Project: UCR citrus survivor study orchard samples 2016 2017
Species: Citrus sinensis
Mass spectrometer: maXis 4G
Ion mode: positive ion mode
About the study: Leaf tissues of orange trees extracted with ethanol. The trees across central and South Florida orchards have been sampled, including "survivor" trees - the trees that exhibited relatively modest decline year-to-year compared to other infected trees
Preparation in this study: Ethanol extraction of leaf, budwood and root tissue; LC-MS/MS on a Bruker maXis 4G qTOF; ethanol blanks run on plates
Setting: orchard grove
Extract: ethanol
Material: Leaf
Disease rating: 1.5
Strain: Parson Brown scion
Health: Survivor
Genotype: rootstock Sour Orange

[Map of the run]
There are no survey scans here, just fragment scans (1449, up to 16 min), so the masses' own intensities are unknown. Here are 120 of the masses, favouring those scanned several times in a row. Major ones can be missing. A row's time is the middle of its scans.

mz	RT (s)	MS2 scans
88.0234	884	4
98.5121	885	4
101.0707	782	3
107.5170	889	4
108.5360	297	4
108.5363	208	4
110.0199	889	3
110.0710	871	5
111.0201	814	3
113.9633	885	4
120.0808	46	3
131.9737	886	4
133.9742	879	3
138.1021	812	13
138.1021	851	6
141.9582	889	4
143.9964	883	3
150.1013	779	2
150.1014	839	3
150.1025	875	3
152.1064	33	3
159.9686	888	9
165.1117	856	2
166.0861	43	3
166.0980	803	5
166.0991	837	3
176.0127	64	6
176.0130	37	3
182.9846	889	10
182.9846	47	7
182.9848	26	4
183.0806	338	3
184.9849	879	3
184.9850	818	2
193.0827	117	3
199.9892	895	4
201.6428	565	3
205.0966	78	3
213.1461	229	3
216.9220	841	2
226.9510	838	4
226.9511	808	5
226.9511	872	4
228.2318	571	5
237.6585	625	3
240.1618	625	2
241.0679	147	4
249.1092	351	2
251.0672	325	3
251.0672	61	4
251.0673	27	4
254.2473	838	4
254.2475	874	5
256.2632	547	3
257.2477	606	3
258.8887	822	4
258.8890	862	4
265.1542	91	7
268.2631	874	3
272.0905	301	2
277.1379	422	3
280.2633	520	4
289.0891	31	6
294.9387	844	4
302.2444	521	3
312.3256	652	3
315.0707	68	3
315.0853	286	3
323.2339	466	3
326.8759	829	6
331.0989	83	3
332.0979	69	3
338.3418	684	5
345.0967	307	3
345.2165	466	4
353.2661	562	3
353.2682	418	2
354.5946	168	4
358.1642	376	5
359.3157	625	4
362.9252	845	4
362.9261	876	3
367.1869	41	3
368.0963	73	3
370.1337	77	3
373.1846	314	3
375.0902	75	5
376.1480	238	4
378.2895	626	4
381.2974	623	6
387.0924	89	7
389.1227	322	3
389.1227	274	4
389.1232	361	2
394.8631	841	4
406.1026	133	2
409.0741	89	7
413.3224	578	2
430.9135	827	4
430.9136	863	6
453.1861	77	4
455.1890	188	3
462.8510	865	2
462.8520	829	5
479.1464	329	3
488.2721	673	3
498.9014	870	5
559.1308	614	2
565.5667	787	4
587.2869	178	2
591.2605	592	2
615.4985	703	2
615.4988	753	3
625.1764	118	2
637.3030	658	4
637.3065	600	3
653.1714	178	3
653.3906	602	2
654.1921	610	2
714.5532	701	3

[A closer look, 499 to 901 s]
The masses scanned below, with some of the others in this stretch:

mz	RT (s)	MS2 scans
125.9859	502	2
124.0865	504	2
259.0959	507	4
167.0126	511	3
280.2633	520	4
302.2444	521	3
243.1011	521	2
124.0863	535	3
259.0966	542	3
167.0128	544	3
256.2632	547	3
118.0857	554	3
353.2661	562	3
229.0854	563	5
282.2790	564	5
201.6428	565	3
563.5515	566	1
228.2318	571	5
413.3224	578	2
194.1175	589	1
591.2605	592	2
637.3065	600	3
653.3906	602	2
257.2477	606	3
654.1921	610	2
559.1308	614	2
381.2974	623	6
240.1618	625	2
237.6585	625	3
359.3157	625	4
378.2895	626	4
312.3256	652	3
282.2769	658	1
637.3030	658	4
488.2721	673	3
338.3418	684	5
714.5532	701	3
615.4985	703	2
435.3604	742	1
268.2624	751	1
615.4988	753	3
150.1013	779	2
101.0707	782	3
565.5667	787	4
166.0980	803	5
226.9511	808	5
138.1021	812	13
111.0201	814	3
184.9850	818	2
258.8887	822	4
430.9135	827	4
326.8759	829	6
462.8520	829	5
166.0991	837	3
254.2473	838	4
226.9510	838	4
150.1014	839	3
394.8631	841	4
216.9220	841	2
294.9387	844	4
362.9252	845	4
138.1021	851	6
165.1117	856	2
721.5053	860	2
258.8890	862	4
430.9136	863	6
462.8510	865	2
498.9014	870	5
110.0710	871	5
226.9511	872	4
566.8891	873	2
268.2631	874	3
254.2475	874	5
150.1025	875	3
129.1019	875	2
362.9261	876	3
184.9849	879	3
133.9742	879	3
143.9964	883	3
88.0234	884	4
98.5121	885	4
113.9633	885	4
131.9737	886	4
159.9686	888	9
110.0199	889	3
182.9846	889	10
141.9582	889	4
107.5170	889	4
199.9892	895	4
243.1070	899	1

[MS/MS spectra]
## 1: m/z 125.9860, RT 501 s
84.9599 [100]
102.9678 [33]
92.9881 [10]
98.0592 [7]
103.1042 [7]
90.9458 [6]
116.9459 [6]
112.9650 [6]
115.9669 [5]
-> Probably not a sample metabolite as such: calcium adduct ion, CaC3H4NO2+. Estimated probability 0.65.

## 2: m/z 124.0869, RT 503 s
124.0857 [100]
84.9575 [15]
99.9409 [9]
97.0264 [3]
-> Ion formula probably C6H10N3+.

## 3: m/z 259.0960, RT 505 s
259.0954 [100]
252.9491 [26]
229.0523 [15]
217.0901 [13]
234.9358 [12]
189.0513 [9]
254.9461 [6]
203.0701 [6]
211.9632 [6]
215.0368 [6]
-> Ion formula probably C15H15O4+.

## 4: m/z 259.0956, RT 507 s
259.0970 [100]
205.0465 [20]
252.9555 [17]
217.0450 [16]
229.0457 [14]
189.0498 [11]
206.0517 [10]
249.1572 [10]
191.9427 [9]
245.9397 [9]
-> The ion is C15H15O4+. This scan alone may not settle the call.

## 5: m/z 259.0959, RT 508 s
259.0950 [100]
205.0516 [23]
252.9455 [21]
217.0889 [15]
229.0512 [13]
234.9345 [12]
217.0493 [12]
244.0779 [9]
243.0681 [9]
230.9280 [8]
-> Precursor loses C3H6 to 217.0493. Fragments: 229.0512 C13H9O4+, 217.0493 C12H9O4+. Ion C15H15O4+, likely [M+H]+ of C15H14O4; structure open.

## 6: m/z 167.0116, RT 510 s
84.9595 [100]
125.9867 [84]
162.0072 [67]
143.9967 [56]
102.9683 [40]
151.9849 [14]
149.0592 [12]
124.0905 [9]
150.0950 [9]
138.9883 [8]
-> Likely inorganic or metal-containing ion. Estimated probability 0.80.

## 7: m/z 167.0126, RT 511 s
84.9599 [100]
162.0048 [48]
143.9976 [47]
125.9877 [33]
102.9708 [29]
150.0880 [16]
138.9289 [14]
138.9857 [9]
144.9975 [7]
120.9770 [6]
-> Likely inorganic or metal-containing ion. Estimated probability 0.80.

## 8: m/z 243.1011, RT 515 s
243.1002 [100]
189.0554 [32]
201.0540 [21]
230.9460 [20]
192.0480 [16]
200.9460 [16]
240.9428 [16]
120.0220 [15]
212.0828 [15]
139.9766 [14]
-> Precursor loses C3H6 to 201.0540. Peaks explained: 201.0540 C12H9O3+, 189.0554 C11H9O3+. Ion formula probably C15H15O3+.

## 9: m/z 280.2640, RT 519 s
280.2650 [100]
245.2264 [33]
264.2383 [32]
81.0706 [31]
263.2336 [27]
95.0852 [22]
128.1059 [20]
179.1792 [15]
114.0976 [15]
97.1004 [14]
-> Precursor loses H2O + NH3 to 245.2264. Fragments: 245.2264 C18H29+, 95.0852 C7H11+, 81.0706 C6H9+. A weak lead: FA 18:2 amide, C18H33NO, [M+H]+.

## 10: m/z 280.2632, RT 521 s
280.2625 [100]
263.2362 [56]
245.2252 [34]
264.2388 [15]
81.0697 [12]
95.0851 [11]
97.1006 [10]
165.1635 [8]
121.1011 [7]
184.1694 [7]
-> Precursor loses NH3 to 263.2362, H2O + NH3 to 245.2252. Assigned product ions: 263.2362 C18H31O+, 245.2252 C18H29+, 165.1635 C12H21+, 97.1006 C7H13+, 95.0851 C7H11+, 81.0697 C6H9+. A weak lead: FA 18:2 amide, C18H33NO, [M+H]+. Estimated probability 0.65.

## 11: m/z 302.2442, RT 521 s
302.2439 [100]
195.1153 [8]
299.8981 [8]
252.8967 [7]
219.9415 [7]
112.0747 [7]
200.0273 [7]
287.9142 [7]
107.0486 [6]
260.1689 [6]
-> Comes out with scan 9, and together they fit one molecule, C18H33NO, as [M+H]+ there and [M+Na]+ here. That would make the ion C18H33NNaO+.

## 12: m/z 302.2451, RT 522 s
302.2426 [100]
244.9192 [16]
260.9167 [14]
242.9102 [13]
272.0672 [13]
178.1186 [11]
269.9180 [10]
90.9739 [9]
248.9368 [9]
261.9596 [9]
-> Appears at about the same time as scan 9, and together they fit one molecule, C18H33NO, as [M+H]+ there and [M+Na]+ here. So this ion is probably C18H33NNaO+.

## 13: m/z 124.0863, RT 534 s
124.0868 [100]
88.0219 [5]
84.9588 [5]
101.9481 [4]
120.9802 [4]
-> Ion formula probably C6H10N3+. This scan alone may not settle the call.

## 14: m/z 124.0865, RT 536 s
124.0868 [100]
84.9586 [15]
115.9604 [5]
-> Ion formula probably C6H10N3+. This scan alone may not settle the call.

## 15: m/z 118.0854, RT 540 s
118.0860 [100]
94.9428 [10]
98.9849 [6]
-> Ion formula probably C5H12NO2+. This scan alone may not settle the call.

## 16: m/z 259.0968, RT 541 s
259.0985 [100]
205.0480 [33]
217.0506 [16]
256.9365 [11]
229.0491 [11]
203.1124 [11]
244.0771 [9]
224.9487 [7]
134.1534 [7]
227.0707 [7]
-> Precursor loses CH4O to 227.0707, C3H6 to 217.0506. Peaks explained: 229.0491 C13H9O4+, 227.0707 C14H11O3+, 217.0506 C12H9O4+, 205.0480 C11H9O4+. Ion C15H15O4+, likely [M+H]+ of C15H14O4; structure open.

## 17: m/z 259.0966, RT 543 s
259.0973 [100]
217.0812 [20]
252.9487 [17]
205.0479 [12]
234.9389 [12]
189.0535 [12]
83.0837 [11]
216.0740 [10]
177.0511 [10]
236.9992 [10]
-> Fragments: 205.0479 C11H9O4+, 189.0535 C11H9O3+. Ion formula probably C15H15O4+.

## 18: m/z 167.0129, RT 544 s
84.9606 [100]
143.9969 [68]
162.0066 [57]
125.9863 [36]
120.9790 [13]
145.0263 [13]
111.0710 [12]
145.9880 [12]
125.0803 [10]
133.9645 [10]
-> Probably not a sample metabolite as such: calcium adduct ion, CaC5H7N2O2+. This scan alone may not settle the call. Estimated probability 0.83.

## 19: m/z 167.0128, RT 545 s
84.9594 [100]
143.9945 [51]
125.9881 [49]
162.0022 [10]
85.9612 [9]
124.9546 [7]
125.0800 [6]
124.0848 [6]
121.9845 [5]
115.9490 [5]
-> Likely inorganic or metal-containing ion. Estimated probability 0.80.

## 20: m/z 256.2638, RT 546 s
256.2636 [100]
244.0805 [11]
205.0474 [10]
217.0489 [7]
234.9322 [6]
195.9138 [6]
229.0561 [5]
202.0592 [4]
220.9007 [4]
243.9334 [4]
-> Ion formula probably C16H34NO+. This scan alone may not settle the call.

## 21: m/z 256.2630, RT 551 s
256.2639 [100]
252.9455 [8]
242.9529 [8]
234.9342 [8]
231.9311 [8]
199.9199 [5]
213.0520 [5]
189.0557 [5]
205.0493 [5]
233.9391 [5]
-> Ion formula probably C16H34NO+. This scan alone may not settle the call.

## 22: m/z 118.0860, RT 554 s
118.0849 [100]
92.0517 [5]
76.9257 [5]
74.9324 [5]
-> Ion formula probably C5H12NO2+.

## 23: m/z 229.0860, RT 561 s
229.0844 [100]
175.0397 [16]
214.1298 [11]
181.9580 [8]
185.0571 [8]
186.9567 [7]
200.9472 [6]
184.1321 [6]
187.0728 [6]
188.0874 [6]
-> Ion formula probably C14H13O3+.

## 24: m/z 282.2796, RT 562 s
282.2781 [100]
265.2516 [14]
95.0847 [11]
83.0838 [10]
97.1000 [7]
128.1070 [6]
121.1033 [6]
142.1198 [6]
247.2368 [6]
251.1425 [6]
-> Precursor loses NH3 to 265.2516. Peaks explained: 265.2516 C18H33O+, 128.1070 C7H14NO+, 97.1000 C7H13+, 95.0847 C7H11+. Likely the lipid FA 18:1 amide (C18H35NO, [M+H]+).

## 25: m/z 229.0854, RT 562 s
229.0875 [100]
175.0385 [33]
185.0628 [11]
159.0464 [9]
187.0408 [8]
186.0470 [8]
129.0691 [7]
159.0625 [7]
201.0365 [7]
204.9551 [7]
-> Peaks explained: 175.0385 C10H7O3+, 129.0691 C10H9+. The ion is C14H13O3+.

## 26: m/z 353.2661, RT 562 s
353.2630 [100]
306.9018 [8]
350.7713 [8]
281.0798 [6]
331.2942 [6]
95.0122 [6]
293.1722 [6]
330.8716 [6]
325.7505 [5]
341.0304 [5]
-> The ion is C19H38NaO4+. This ion alone may not settle the call.

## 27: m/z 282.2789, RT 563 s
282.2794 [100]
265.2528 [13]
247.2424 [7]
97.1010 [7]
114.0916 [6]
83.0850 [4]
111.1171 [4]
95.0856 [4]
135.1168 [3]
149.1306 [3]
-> Precursor loses NH3 to 265.2528, H2O + NH3 to 247.2424. Peaks explained: 265.2528 C18H33O+, 247.2424 C18H31+, 114.0916 C6H12NO+, 111.1171 C8H15+, 97.1010 C7H13+, 83.0850 C6H11+. A weak lead: FA 18:1 amide, C18H35NO, [M+H]+. Estimated probability 0.52.

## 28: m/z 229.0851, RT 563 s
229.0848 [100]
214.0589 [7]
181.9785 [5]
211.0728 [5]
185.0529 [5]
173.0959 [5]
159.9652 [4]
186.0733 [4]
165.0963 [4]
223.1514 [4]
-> The ion is C14H13O3+. This scan alone may not settle the call.

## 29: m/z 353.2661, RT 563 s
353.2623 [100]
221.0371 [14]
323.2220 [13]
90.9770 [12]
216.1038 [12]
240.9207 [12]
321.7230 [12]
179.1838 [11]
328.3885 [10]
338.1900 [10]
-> The ion is C19H38NaO4+. This ion alone may not settle the call.

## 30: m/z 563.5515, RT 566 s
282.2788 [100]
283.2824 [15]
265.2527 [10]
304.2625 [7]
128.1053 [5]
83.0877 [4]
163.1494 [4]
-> Assigned product ions: 304.2625 C20H34NO+, 282.2788 C18H36NO+, 265.2527 C18H33O+. The ion is C36H71N2O2+. Estimated probability 1.00. Class: Fatty Acyls.

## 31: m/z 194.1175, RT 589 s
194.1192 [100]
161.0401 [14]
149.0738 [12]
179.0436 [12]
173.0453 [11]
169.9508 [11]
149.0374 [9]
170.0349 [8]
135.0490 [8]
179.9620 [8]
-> Ion formula probably C11H16NO2+.

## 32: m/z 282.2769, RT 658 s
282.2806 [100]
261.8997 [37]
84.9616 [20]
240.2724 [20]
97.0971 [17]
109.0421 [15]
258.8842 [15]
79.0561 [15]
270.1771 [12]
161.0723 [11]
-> Ion formula probably C18H36NO+. This scan alone may not settle the call. Some main peaks are unassigned, so the spectrum may be mixed.

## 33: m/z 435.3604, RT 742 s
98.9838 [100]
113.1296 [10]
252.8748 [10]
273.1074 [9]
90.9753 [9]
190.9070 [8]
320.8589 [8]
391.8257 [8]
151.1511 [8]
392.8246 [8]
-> The ion is C24H52O4P+. Estimated probability 0.97.
Possible structures for C24H51O4P [M+H]+ (probability): Tris(2-ethylhexyl)phosphate, CCCCC(CC)COP(=O)(OCC(CC)CCCC)OCC(CC)CCCC: 0.24 | trioctyl phosphate, CCCCCCCCOP(=O)(OCCCCCCCC)OCCCCCCCC: 0.03 | other: 0.73

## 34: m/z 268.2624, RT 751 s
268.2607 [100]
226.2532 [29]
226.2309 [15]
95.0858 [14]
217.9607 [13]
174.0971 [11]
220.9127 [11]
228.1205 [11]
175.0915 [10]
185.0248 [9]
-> Precursor loses C2H2O to 226.2532. Ion formula probably C17H34NO+. This scan alone may not settle the call.

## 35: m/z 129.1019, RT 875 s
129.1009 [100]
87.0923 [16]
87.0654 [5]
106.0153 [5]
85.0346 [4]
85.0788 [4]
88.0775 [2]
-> Precursor loses C2H2O to 87.0923. Ion C6H13N2O+, likely [M+H]+ of C6H12N2O; structure open.

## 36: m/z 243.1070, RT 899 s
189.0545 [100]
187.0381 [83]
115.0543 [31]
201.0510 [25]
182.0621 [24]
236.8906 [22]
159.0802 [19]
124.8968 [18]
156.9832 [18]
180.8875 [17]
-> No confident match or formula.

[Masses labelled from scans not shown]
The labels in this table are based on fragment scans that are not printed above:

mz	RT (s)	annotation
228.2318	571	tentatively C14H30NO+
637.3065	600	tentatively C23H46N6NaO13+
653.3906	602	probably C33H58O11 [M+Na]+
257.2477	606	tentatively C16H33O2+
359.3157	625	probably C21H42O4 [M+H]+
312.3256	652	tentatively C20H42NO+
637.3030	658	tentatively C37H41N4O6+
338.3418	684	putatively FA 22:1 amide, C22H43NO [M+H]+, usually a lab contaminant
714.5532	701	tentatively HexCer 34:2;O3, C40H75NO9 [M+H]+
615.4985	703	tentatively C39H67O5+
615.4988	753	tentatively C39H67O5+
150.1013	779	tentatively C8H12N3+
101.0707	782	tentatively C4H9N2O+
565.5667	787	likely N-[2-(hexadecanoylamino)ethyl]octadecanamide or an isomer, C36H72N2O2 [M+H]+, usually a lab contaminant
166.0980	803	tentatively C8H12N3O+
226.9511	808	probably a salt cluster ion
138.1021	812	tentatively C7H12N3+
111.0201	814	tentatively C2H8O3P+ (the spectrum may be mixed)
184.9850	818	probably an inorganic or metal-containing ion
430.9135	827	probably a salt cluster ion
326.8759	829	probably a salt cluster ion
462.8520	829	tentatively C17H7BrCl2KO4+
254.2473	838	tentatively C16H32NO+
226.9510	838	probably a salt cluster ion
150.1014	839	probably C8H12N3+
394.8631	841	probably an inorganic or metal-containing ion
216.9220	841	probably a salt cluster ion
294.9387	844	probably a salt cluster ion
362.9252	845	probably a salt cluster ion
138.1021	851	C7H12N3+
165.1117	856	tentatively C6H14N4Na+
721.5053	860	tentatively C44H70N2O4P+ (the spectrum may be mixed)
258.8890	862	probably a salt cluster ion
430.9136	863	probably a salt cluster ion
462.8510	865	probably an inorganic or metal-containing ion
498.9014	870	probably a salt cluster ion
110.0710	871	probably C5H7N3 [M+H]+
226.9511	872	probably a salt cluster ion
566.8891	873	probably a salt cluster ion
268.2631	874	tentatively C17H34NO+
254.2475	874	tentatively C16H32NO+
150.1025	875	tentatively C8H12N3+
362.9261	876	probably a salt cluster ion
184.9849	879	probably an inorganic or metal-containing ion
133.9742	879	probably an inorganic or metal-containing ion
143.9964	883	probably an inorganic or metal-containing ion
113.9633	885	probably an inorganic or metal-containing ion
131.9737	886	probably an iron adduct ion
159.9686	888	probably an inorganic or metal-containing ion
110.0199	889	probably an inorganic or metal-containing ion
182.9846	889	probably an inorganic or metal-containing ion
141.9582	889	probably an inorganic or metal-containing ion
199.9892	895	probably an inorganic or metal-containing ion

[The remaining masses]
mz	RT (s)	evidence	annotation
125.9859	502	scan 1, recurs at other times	probably a calcium adduct ion (perhaps background, or a peak's tail)
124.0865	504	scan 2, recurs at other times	tentatively C6H10N3+ (perhaps background, or a peak's tail)
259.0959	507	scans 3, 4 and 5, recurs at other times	probably C15H14O4 [M+H]+ (perhaps background, or a peak's tail)
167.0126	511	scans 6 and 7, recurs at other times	probably an inorganic or metal-containing ion (perhaps background, or a peak's tail)
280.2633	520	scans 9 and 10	tentatively FA 18:2 amide, C18H33NO [M+H]+
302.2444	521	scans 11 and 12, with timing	probably [M+Na]+ of the molecule that gives 280.2633 (tentatively FA 18:2 amide)
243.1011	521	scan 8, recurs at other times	tentatively C15H15O3+ (perhaps background, or a peak's tail)
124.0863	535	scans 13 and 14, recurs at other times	tentatively C6H10N3+ (perhaps background, or a peak's tail)
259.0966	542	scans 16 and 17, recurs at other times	probably C15H14O4 [M+H]+ (perhaps background, or a peak's tail)
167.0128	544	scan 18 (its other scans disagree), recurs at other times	probably a calcium adduct ion (perhaps background, or a peak's tail)
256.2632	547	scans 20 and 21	tentatively C16H34NO+
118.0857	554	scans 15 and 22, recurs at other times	tentatively C5H12NO2+ (perhaps background, or a peak's tail)
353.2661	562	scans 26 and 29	probably C19H38NaO4+
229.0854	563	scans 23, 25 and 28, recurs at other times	tentatively C14H13O3+ (perhaps background, or a peak's tail)
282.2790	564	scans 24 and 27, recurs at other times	likely FA 18:1 amide, C18H35NO [M+H]+, usually a lab contaminant (perhaps background, or a peak's tail)
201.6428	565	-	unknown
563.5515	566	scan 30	C36H71N2O2+
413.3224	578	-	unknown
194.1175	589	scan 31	tentatively C11H16NO2+
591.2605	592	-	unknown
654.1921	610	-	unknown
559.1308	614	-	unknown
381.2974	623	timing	probably [M+Na]+ of the molecule that gives 359.3157 (C21H42O4)
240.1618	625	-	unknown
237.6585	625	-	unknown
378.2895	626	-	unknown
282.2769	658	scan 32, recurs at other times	tentatively C18H36NO+ (the spectrum may be mixed) (perhaps background, or a peak's tail)
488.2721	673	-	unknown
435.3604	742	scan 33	C24H52O4P+
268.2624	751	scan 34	tentatively C17H34NO+
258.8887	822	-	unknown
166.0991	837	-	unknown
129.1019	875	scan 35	probably C6H12N2O [M+H]+
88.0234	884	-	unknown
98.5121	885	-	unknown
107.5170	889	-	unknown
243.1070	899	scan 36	unknown

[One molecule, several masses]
- At 520 s, 2 masses probably come from one molecule, tentatively FA 18:2 amide (C18H33NO): 280.2633 [M+H]+ and 302.2444 [M+Na]+.
- At 625 s, 2 masses probably come from one molecule, C21H42O4: 359.3157 [M+H]+ and 381.2974 [M+Na]+.